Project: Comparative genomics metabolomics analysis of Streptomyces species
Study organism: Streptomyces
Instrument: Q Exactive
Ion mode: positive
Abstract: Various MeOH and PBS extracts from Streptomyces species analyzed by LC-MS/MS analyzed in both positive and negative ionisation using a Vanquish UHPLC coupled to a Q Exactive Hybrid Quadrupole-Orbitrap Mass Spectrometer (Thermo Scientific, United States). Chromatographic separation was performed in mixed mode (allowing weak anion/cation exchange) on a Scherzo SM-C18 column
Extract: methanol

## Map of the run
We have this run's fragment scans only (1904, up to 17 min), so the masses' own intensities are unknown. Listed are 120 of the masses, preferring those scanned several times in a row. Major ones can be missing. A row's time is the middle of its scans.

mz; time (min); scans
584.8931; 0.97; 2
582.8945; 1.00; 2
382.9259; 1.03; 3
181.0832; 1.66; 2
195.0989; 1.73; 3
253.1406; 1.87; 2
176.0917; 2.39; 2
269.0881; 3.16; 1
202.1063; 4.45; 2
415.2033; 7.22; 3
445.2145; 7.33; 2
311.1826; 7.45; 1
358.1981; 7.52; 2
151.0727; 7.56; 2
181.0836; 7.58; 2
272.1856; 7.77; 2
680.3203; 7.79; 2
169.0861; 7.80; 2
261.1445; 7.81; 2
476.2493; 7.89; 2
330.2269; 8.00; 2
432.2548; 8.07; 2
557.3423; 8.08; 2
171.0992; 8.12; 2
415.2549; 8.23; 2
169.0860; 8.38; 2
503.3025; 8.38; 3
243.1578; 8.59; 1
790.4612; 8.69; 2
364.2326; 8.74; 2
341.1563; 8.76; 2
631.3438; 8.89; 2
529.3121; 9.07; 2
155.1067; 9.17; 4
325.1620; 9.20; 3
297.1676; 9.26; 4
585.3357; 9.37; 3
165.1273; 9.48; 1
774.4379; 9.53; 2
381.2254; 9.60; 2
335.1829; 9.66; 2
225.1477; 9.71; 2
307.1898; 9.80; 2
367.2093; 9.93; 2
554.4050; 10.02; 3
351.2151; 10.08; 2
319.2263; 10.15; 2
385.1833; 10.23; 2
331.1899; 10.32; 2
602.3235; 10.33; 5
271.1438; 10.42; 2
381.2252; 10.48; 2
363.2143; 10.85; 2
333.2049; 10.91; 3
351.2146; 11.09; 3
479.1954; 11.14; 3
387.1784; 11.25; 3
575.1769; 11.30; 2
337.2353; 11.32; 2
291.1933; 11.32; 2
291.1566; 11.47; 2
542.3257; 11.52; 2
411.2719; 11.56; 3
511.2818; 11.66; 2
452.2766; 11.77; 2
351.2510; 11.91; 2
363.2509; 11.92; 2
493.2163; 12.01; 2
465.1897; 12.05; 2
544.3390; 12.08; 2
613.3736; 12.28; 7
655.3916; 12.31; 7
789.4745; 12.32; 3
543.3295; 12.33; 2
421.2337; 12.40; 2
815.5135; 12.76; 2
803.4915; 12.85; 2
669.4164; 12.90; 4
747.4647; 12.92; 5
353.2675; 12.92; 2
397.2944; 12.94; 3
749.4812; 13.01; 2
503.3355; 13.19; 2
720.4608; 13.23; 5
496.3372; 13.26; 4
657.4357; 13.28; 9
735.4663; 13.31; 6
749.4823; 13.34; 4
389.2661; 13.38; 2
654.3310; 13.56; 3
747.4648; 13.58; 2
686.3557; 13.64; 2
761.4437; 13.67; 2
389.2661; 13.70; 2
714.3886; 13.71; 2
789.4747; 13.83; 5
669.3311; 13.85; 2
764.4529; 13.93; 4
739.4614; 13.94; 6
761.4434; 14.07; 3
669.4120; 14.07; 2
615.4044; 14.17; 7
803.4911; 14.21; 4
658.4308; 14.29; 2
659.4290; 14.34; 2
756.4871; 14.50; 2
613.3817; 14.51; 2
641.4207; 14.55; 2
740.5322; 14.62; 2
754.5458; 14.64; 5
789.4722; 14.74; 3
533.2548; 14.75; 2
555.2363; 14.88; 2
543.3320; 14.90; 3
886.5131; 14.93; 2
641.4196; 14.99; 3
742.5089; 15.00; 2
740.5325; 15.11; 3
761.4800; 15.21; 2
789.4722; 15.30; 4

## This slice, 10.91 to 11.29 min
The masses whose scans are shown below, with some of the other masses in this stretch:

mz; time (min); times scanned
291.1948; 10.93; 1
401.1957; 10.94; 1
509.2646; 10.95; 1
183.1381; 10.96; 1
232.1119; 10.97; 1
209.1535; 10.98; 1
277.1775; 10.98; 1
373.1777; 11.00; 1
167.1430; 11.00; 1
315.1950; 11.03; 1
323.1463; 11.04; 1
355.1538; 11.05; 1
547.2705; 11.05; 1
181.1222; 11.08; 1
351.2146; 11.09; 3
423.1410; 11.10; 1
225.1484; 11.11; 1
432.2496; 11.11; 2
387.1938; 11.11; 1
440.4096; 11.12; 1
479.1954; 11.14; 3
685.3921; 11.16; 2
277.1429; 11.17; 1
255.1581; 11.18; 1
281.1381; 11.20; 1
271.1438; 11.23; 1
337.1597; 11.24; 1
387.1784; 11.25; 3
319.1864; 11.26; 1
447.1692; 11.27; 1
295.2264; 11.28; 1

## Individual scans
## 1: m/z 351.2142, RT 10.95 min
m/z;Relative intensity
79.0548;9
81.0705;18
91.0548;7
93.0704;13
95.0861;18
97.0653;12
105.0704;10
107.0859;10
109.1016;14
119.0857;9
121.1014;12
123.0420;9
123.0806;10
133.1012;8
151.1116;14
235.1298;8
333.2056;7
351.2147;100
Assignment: Ion C18H32NaO5+, likely [M+Na]+ of C18H32O5; structure open. Confidence 0.81.
Annotated peaks: m/z 351.2147 C18H32NaO5+ precursor; m/z 333.2056 C18H30NaO4+ loss of H2O; m/z 151.1116 C10H15O+; m/z 133.1012 C10H13+; m/z 123.0806 C8H11O+; m/z 123.0420 C5H8NaO2+; m/z 121.1014 C9H13+; m/z 119.0857 C9H11+; m/z 109.1016 C8H13+; m/z 107.0859 C8H11+; m/z 105.0704 C8H9+; m/z 97.0653 C6H9O+; m/z 95.0861 C7H11+; m/z 93.0704 C7H9+; m/z 91.0548 C7H7+; m/z 81.0705 C6H9+; m/z 79.0548 C6H7+

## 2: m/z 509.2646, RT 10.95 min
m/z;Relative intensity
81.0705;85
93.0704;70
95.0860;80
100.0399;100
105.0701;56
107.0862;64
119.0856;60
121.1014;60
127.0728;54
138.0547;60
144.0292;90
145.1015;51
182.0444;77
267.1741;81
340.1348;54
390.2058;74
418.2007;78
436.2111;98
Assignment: Ion formula probably C29H37N2O6+. Confidence 0.59.
Annotated peaks: m/z 390.2058 C22H30O6+•; m/z 267.1741 C19H23O+; m/z 182.0444 C8H8NO4+; m/z 145.1015 C11H13+; m/z 144.0292 C5H6NO4+; m/z 138.0547 C7H8NO2+; m/z 121.1014 C9H13+; m/z 119.0856 C9H11+; m/z 107.0862 C8H11+; m/z 105.0701 C8H9+; m/z 100.0399 C4H6NO2+; m/z 95.0860 C7H11+; m/z 93.0704 C7H9+; m/z 81.0705 C6H9+
Possible structures for C29H36N2O6 [M+H]+ (probability): Clifednamide B, CC(=O)C1C(C)CC2C1C=CC1C3CC=CC(=O)NCCC(O)C4NC(=O)C(=C(O)C=CC3CC12)C4=O: 14%; Clifednamide J, CC(O)C1C(C)CC2C3C=CC=CC(O)=C4C(=O)NC(C4=O)C(O)CCNC(=O)C=CC=CC3C=CC21: 4%; something else: 82%

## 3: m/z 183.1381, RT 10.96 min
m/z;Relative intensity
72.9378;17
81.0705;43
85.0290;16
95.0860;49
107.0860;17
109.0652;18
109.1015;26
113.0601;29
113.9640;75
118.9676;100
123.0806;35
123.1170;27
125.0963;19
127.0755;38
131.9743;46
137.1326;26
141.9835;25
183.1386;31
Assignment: Ion C11H19O2+, likely [M+H]+ of C11H18O2; structure open. Confidence 0.72.
Annotated peaks: m/z 183.1386 C11H19O2+ precursor; m/z 137.1326 C10H17+ loss of CH2O2; m/z 127.0755 C7H11O2+ loss of C4H8; m/z 125.0963 C8H13O+ loss of C3H6O; m/z 123.1170 C9H15+ loss of C2H4O2; m/z 123.0806 C8H11O+ loss of C3H8O; m/z 113.0601 C6H9O2+ loss of C5H10; m/z 109.1015 C8H13+ loss of C3H6O2; m/z 109.0652 C7H9O+ loss of C4H10O; m/z 107.0860 C8H11+ loss of C3H8O2; m/z 95.0860 C7H11+ loss of C4H8O2; m/z 85.0290 C4H5O2+ loss of C7H14; m/z 81.0705 C6H9+

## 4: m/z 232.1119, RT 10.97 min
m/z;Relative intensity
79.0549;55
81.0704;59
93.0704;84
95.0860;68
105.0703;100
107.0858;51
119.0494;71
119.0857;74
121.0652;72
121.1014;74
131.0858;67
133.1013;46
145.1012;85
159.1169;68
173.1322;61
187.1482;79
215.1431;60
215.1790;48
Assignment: Tentative formulas, best first: C17H14N+ 0.63. If C17H14N+: fragments: 105.0703 C8H9+, 93.0704 C7H9+, 79.0549 C6H7+.

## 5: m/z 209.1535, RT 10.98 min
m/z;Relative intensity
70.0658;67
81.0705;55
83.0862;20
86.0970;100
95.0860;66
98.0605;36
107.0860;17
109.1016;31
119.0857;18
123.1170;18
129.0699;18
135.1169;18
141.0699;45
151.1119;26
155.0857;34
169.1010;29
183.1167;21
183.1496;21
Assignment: By mass alone: 151.1119 C10H15O+, 135.1169 C10H15+, 123.1170 C9H15+, 119.0857 C9H11+, 109.1016 C8H13+, 107.0860 C8H11+, 95.0860 C7H11+, 86.0970 C5H12N+, 83.0862 C6H11+, 81.0705 C6H9+.

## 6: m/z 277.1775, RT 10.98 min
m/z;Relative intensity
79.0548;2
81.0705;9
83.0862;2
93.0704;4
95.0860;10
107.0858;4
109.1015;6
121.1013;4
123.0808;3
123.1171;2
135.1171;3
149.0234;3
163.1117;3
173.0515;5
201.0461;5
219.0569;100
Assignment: Ion formula probably C15H26NaO3+. Much of the strong signal is not assigned to this ion.

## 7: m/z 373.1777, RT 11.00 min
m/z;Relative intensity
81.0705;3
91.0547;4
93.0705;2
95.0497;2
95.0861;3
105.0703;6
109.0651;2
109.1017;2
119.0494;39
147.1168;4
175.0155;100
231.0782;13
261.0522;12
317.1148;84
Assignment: Tentative formulas, best first: C18H30O6P+ 0.41. Precursor loses C4H8 to 317.1148. By mass alone: 105.0703 C8H9+.

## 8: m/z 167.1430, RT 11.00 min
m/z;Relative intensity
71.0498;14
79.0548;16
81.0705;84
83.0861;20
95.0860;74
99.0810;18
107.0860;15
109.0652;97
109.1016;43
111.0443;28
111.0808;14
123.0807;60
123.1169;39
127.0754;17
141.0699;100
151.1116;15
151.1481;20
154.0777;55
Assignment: Precursor loses C4H8 to 111.0808, C5H8 to 99.0810. By mass alone: 151.1481 C11H19+, 123.1169 C9H15+, 123.0807 C8H11O+, 111.0808 C7H11O+, 109.1016 C8H13+, 109.0652 C7H9O+, 107.0860 C8H11+, 99.0810 C6H11O+, 95.0860 C7H11+, 83.0861 C6H11+, 81.0705 C6H9+, 79.0548 C6H7+, 71.0498 C4H7O+.

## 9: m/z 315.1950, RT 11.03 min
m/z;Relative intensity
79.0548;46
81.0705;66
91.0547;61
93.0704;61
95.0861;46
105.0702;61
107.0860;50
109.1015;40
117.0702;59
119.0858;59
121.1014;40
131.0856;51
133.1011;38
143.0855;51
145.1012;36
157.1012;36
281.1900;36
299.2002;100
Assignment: The ion is C20H27O3+. Confidence 0.99.
Annotated peaks: m/z 157.1012 C12H13+; m/z 145.1012 C11H13+; m/z 143.0855 C11H11+; m/z 133.1011 C10H13+; m/z 131.0856 C10H11+; m/z 121.1014 C9H13+; m/z 119.0858 C9H11+; m/z 117.0702 C9H9+; m/z 109.1015 C8H13+; m/z 107.0860 C8H11+; m/z 105.0702 C8H9+; m/z 95.0861 C7H11+; m/z 93.0704 C7H9+; m/z 91.0547 C7H7+; m/z 81.0705 C6H9+; m/z 79.0548 C6H7+

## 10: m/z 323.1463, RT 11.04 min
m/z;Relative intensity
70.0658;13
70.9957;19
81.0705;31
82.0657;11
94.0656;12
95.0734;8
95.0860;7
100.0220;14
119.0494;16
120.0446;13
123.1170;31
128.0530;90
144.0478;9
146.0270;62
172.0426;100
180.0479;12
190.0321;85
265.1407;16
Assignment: By mass alone: 123.1170 C9H15+, 95.0860 C7H11+, 94.0656 C6H8N+, 82.0657 C5H8N+, 81.0705 C6H9+, 70.0658 C4H8N+.

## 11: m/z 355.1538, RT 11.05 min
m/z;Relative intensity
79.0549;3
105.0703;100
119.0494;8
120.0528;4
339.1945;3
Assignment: Ion formula probably C21H23O5+. Confidence 0.78.
Annotated peaks: m/z 119.0494 C8H7O+; m/z 105.0703 C8H9+

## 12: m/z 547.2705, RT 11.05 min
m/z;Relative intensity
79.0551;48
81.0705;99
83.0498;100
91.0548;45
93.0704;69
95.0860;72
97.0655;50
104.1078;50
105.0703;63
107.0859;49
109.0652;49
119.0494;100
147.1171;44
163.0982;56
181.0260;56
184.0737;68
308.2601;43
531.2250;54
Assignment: By mass alone: 163.0982 C8H11N4+, 147.1171 C11H15+, 109.0652 C7H9O+, 107.0859 C8H11+, 105.0703 C8H9+, 97.0655 C6H9O+, 95.0860 C7H11+, 93.0704 C7H9+, 91.0548 C7H7+, 83.0498 C5H7O+, 81.0705 C6H9+.

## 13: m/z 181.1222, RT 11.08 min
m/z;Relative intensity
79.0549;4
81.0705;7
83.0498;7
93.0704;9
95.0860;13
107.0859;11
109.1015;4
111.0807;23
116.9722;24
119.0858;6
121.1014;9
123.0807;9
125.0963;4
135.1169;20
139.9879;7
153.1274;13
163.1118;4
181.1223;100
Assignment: Ion C11H17O2+, likely [M+H]+ of C11H16O2; structure open. Confidence 0.87.
Annotated peaks: m/z 181.1223 C11H17O2+ precursor; m/z 163.1118 C11H15O+ loss of H2O; m/z 153.1274 C10H17O+ loss of CO; m/z 135.1169 C10H15+ loss of CH2O2; m/z 125.0963 C8H13O+ loss of C3H4O; m/z 123.0807 C8H11O+ loss of C3H6O; m/z 121.1014 C9H13+ loss of C2H4O2; m/z 119.0858 C9H11+ loss of C2H6O2; m/z 111.0807 C7H11O+ loss of C4H6O; m/z 109.1015 C8H13+ loss of C3H4O2; m/z 107.0859 C8H11+ loss of C3H6O2; m/z 95.0860 C7H11+ loss of C4H6O2; m/z 93.0704 C7H9+ loss of C4H8O2; m/z 83.0498 C5H7O+ loss of C6H10O; m/z 81.0705 C6H9+; m/z 79.0549 C6H7+

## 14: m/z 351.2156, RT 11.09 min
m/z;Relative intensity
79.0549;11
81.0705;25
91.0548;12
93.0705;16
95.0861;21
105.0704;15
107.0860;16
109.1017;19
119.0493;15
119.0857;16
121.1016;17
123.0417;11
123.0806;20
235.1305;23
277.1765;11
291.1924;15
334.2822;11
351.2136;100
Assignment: Ion C18H32NaO5+, likely [M+Na]+ of C18H32O5; structure open. Confidence 0.80.
Annotated peaks: m/z 351.2136 C18H32NaO5+ precursor; m/z 235.1305 C12H20NaO3+; m/z 123.0806 C8H11O+; m/z 123.0417 C5H8NaO2+; m/z 121.1016 C9H13+; m/z 119.0857 C9H11+; m/z 119.0493 C8H7O+; m/z 109.1017 C8H13+; m/z 107.0860 C8H11+; m/z 105.0704 C8H9+; m/z 95.0861 C7H11+; m/z 93.0705 C7H9+; m/z 91.0548 C7H7+; m/z 81.0705 C6H9+; m/z 79.0549 C6H7+

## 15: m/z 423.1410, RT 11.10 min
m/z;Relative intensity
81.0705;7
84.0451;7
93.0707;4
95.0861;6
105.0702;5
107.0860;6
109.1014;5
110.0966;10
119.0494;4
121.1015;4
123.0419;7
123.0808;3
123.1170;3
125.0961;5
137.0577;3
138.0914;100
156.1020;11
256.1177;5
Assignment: The ion is C22H24NaO7+. This scan alone may not settle the call. Much of the strong signal is not assigned to this ion.

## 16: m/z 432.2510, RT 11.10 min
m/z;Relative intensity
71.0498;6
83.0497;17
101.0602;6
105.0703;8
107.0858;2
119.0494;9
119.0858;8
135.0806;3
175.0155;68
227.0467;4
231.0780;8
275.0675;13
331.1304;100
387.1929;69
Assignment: By mass alone: 119.0858 C9H11+, 105.0703 C8H9+, 101.0602 C5H9O2+, 83.0497 C5H7O+, 71.0498 C4H7O+.

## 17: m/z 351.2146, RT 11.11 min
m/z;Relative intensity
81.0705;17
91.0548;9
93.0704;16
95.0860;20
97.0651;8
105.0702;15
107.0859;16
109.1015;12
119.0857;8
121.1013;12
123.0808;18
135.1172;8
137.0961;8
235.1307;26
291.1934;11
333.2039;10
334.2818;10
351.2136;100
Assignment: Ion C18H32NaO5+, likely [M+Na]+ of C18H32O5; structure open. Confidence 0.81.
Annotated peaks: m/z 351.2136 C18H32NaO5+ precursor; m/z 333.2039 C18H30NaO4+ loss of H2O; m/z 291.1934 C16H28NaO3+ loss of C2H4O2; m/z 235.1307 C12H20NaO3+; m/z 137.0961 C9H13O+; m/z 135.1172 C10H15+; m/z 123.0808 C8H11O+; m/z 121.1013 C9H13+; m/z 119.0857 C9H11+; m/z 109.1015 C8H13+; m/z 107.0859 C8H11+; m/z 105.0702 C8H9+; m/z 97.0651 C6H9O+; m/z 95.0860 C7H11+; m/z 93.0704 C7H9+; m/z 91.0548 C7H7+; m/z 81.0705 C6H9+

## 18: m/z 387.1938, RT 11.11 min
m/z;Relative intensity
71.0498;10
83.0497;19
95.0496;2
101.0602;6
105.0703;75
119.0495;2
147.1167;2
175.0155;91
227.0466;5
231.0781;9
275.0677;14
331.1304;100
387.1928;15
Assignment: Tentative formulas, best first: C19H32O6P+ 0.12. By mass alone: 105.0703 C8H9+, 101.0602 C5H9O2+, 83.0497 C5H7O+, 71.0498 C4H7O+.

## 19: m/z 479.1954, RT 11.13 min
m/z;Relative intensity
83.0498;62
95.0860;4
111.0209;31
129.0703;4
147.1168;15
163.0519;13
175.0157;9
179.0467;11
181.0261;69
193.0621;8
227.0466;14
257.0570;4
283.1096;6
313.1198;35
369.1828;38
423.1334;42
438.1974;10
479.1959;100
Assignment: Precursor loses C4H8 to 423.1334. By mass alone: 147.1168 C11H15+, 129.0703 C10H9+, 95.0860 C7H11+, 83.0498 C5H7O+.

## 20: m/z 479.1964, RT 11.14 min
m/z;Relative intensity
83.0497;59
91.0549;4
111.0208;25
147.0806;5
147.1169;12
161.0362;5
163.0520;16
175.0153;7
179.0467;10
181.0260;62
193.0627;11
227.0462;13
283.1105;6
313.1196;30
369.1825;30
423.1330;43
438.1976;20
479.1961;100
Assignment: By mass alone: 147.1169 C11H15+, 91.0549 C7H7+, 83.0497 C5H7O+.

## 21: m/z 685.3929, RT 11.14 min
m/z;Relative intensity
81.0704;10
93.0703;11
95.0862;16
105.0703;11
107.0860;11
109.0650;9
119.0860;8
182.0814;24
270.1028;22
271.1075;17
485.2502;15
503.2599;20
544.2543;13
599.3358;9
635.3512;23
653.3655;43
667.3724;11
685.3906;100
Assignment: Ion formula probably C37H58NaO10+. Confidence 0.59.
Annotated peaks: m/z 685.3906 C37H58NaO10+ precursor; m/z 653.3655 C36H54NaO9+ loss of CH4O; m/z 119.0860 C9H11+; m/z 109.0650 C7H9O+; m/z 107.0860 C8H11+; m/z 105.0703 C8H9+; m/z 95.0862 C7H11+; m/z 93.0703 C7H9+; m/z 81.0704 C6H9+
Possible structures for C37H58O10 [M+Na]+ (probability): Neocimicigenoside a, CC(=O)OC1C2CC(C)C3C(O2)(OC1(C)C)C(O)C1(C)C2CCC4C(C)(C)C(OC5OCC(O)C(O)C5O)CCC45CC25CCC31C: 21%; CC(=O)OC(C1CC(C)C2C(O1)C(=O)C1(C)C3CCC4C(C)(C)C(OC5OCC(O)C(O)C5O)CCC45CC35CCC21C)C(C)(C)O: 11%; something else: 68%

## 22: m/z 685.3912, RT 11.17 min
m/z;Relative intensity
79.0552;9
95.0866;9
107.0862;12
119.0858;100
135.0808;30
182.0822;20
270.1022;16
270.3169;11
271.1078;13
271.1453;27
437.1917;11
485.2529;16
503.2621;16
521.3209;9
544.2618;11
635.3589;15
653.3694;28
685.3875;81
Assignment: By mass alone: 135.0808 C9H11O+, 119.0858 C9H11+, 107.0862 C8H11+.

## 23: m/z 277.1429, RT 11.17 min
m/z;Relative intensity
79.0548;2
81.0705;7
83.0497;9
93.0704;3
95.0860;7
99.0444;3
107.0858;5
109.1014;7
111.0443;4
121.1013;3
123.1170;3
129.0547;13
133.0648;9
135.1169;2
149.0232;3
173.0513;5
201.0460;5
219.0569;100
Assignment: By mass alone: 129.0547 C6H9O3+, 109.1014 C8H13+, 95.0860 C7H11+, 83.0497 C5H7O+, 81.0705 C6H9+.

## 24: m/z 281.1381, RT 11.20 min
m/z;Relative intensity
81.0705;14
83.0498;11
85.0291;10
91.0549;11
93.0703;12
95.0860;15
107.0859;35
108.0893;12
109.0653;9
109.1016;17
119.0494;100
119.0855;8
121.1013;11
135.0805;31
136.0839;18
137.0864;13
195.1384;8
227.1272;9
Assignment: The ion is C15H21O5+. Confidence 0.99.
Annotated peaks: m/z 195.1384 C12H19O2+ loss of C3H2O3; m/z 135.0805 C9H11O+; m/z 121.1013 C9H13+; m/z 119.0855 C9H11+; m/z 119.0494 C8H7O+; m/z 109.1016 C8H13+; m/z 109.0653 C7H9O+; m/z 107.0859 C8H11+; m/z 95.0860 C7H11+; m/z 93.0703 C7H9+; m/z 91.0549 C7H7+; m/z 85.0291 C4H5O2+; m/z 83.0498 C5H7O+; m/z 81.0705 C6H9+

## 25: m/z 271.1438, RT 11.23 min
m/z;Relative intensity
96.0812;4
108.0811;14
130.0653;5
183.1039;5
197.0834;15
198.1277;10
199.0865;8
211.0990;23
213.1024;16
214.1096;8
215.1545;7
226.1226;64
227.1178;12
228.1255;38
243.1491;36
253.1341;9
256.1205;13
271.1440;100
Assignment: The ion is C16H19N2O2+. Confidence 0.93.
Annotated peaks: m/z 271.1440 C16H19N2O2+ precursor; m/z 256.1205 C15H16N2O2+•; m/z 253.1341 C16H17N2O+ loss of H2O; m/z 243.1491 C15H19N2O+ loss of CO; m/z 228.1255 C14H16N2O+•; m/z 227.1178 C14H15N2O+ loss of C2H4O; m/z 226.1226 C15H16NO+ loss of CH3NO; m/z 215.1545 C14H19N2+ loss of C2O2; m/z 213.1024 C13H13N2O+ loss of C3H6O; m/z 211.0990 C14H13NO+•; m/z 199.0865 C12H11N2O+ loss of C4H8O; m/z 198.1277 C14H16N+ loss of C2H3NO2; m/z 197.0834 C13H11NO+•; m/z 130.0653 C9H8N+; m/z 108.0811 C7H10N+; m/z 96.0812 C6H10N+

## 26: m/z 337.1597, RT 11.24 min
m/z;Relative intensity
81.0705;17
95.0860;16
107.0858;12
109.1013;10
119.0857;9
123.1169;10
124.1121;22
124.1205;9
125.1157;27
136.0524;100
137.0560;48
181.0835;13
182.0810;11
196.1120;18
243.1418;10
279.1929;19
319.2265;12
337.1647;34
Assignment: By mass alone: 124.1121 C8H14N+, 123.1169 C9H15+, 119.0857 C9H11+, 109.1013 C8H13+, 107.0858 C8H11+, 95.0860 C7H11+, 81.0705 C6H9+.

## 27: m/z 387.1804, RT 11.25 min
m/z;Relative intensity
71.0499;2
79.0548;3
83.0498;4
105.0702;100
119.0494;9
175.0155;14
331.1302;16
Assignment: Ion C22H27O6+, likely [M+H]+ of C22H26O6; structure open. Confidence 0.76.
Annotated peaks: m/z 119.0494 C8H7O+; m/z 105.0702 C8H9+
Possible structures for C22H26O6 [M+H]+ (probability): Cc1ccc(C2OC3COC(c4ccc(C)cc4)OC3C(C(O)CO)O2)cc1: 51%; Cc1ccc(C2OCC(C(O)C(O)C3COC(c4ccc(C)cc4)O3)O2)cc1: 5%; something else: 44%

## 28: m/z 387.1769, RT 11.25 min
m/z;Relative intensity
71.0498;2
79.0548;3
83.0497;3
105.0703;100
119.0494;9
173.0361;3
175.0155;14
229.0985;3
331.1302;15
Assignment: Tentative formulas, best first: C15H32O9P+ 0.12. By mass alone: 105.0703 C8H9+.

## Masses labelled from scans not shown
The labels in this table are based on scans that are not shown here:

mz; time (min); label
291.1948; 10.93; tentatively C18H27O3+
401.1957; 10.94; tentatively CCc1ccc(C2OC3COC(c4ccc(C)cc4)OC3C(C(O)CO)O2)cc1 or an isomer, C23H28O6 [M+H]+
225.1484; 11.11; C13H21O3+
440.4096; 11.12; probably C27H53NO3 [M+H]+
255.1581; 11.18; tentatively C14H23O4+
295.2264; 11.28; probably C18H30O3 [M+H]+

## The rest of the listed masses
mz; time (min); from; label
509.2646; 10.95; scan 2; tentatively C29H37N2O6+
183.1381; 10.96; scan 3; probably C11H18O2 [M+H]+
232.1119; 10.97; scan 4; not assigned
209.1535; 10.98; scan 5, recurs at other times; not assigned (perhaps background, or a peak's tail)
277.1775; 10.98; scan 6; tentatively C15H26NaO3+ (the spectrum may be mixed)
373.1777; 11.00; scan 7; not assigned
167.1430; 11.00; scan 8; not assigned
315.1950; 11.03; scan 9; C20H27O3+
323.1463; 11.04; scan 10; not assigned
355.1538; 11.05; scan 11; tentatively C21H23O5+
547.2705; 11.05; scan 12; not assigned
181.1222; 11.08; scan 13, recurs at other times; probably C11H16O2 [M+H]+ (perhaps background, or a peak's tail)
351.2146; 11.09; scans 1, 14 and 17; probably C18H32O5 [M+Na]+
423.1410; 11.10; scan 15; probably C22H24NaO7+ (the spectrum may be mixed)
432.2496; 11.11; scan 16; not assigned
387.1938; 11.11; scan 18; not assigned
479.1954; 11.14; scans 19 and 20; not assigned
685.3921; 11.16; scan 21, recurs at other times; tentatively C37H58NaO10+ (perhaps background, or a peak's tail)
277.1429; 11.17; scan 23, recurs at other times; not assigned (perhaps background, or a peak's tail)
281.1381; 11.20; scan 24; C15H21O5+
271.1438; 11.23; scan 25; C16H19N2O2+
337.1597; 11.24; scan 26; not assigned
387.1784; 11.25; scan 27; probably C22H26O6 [M+H]+
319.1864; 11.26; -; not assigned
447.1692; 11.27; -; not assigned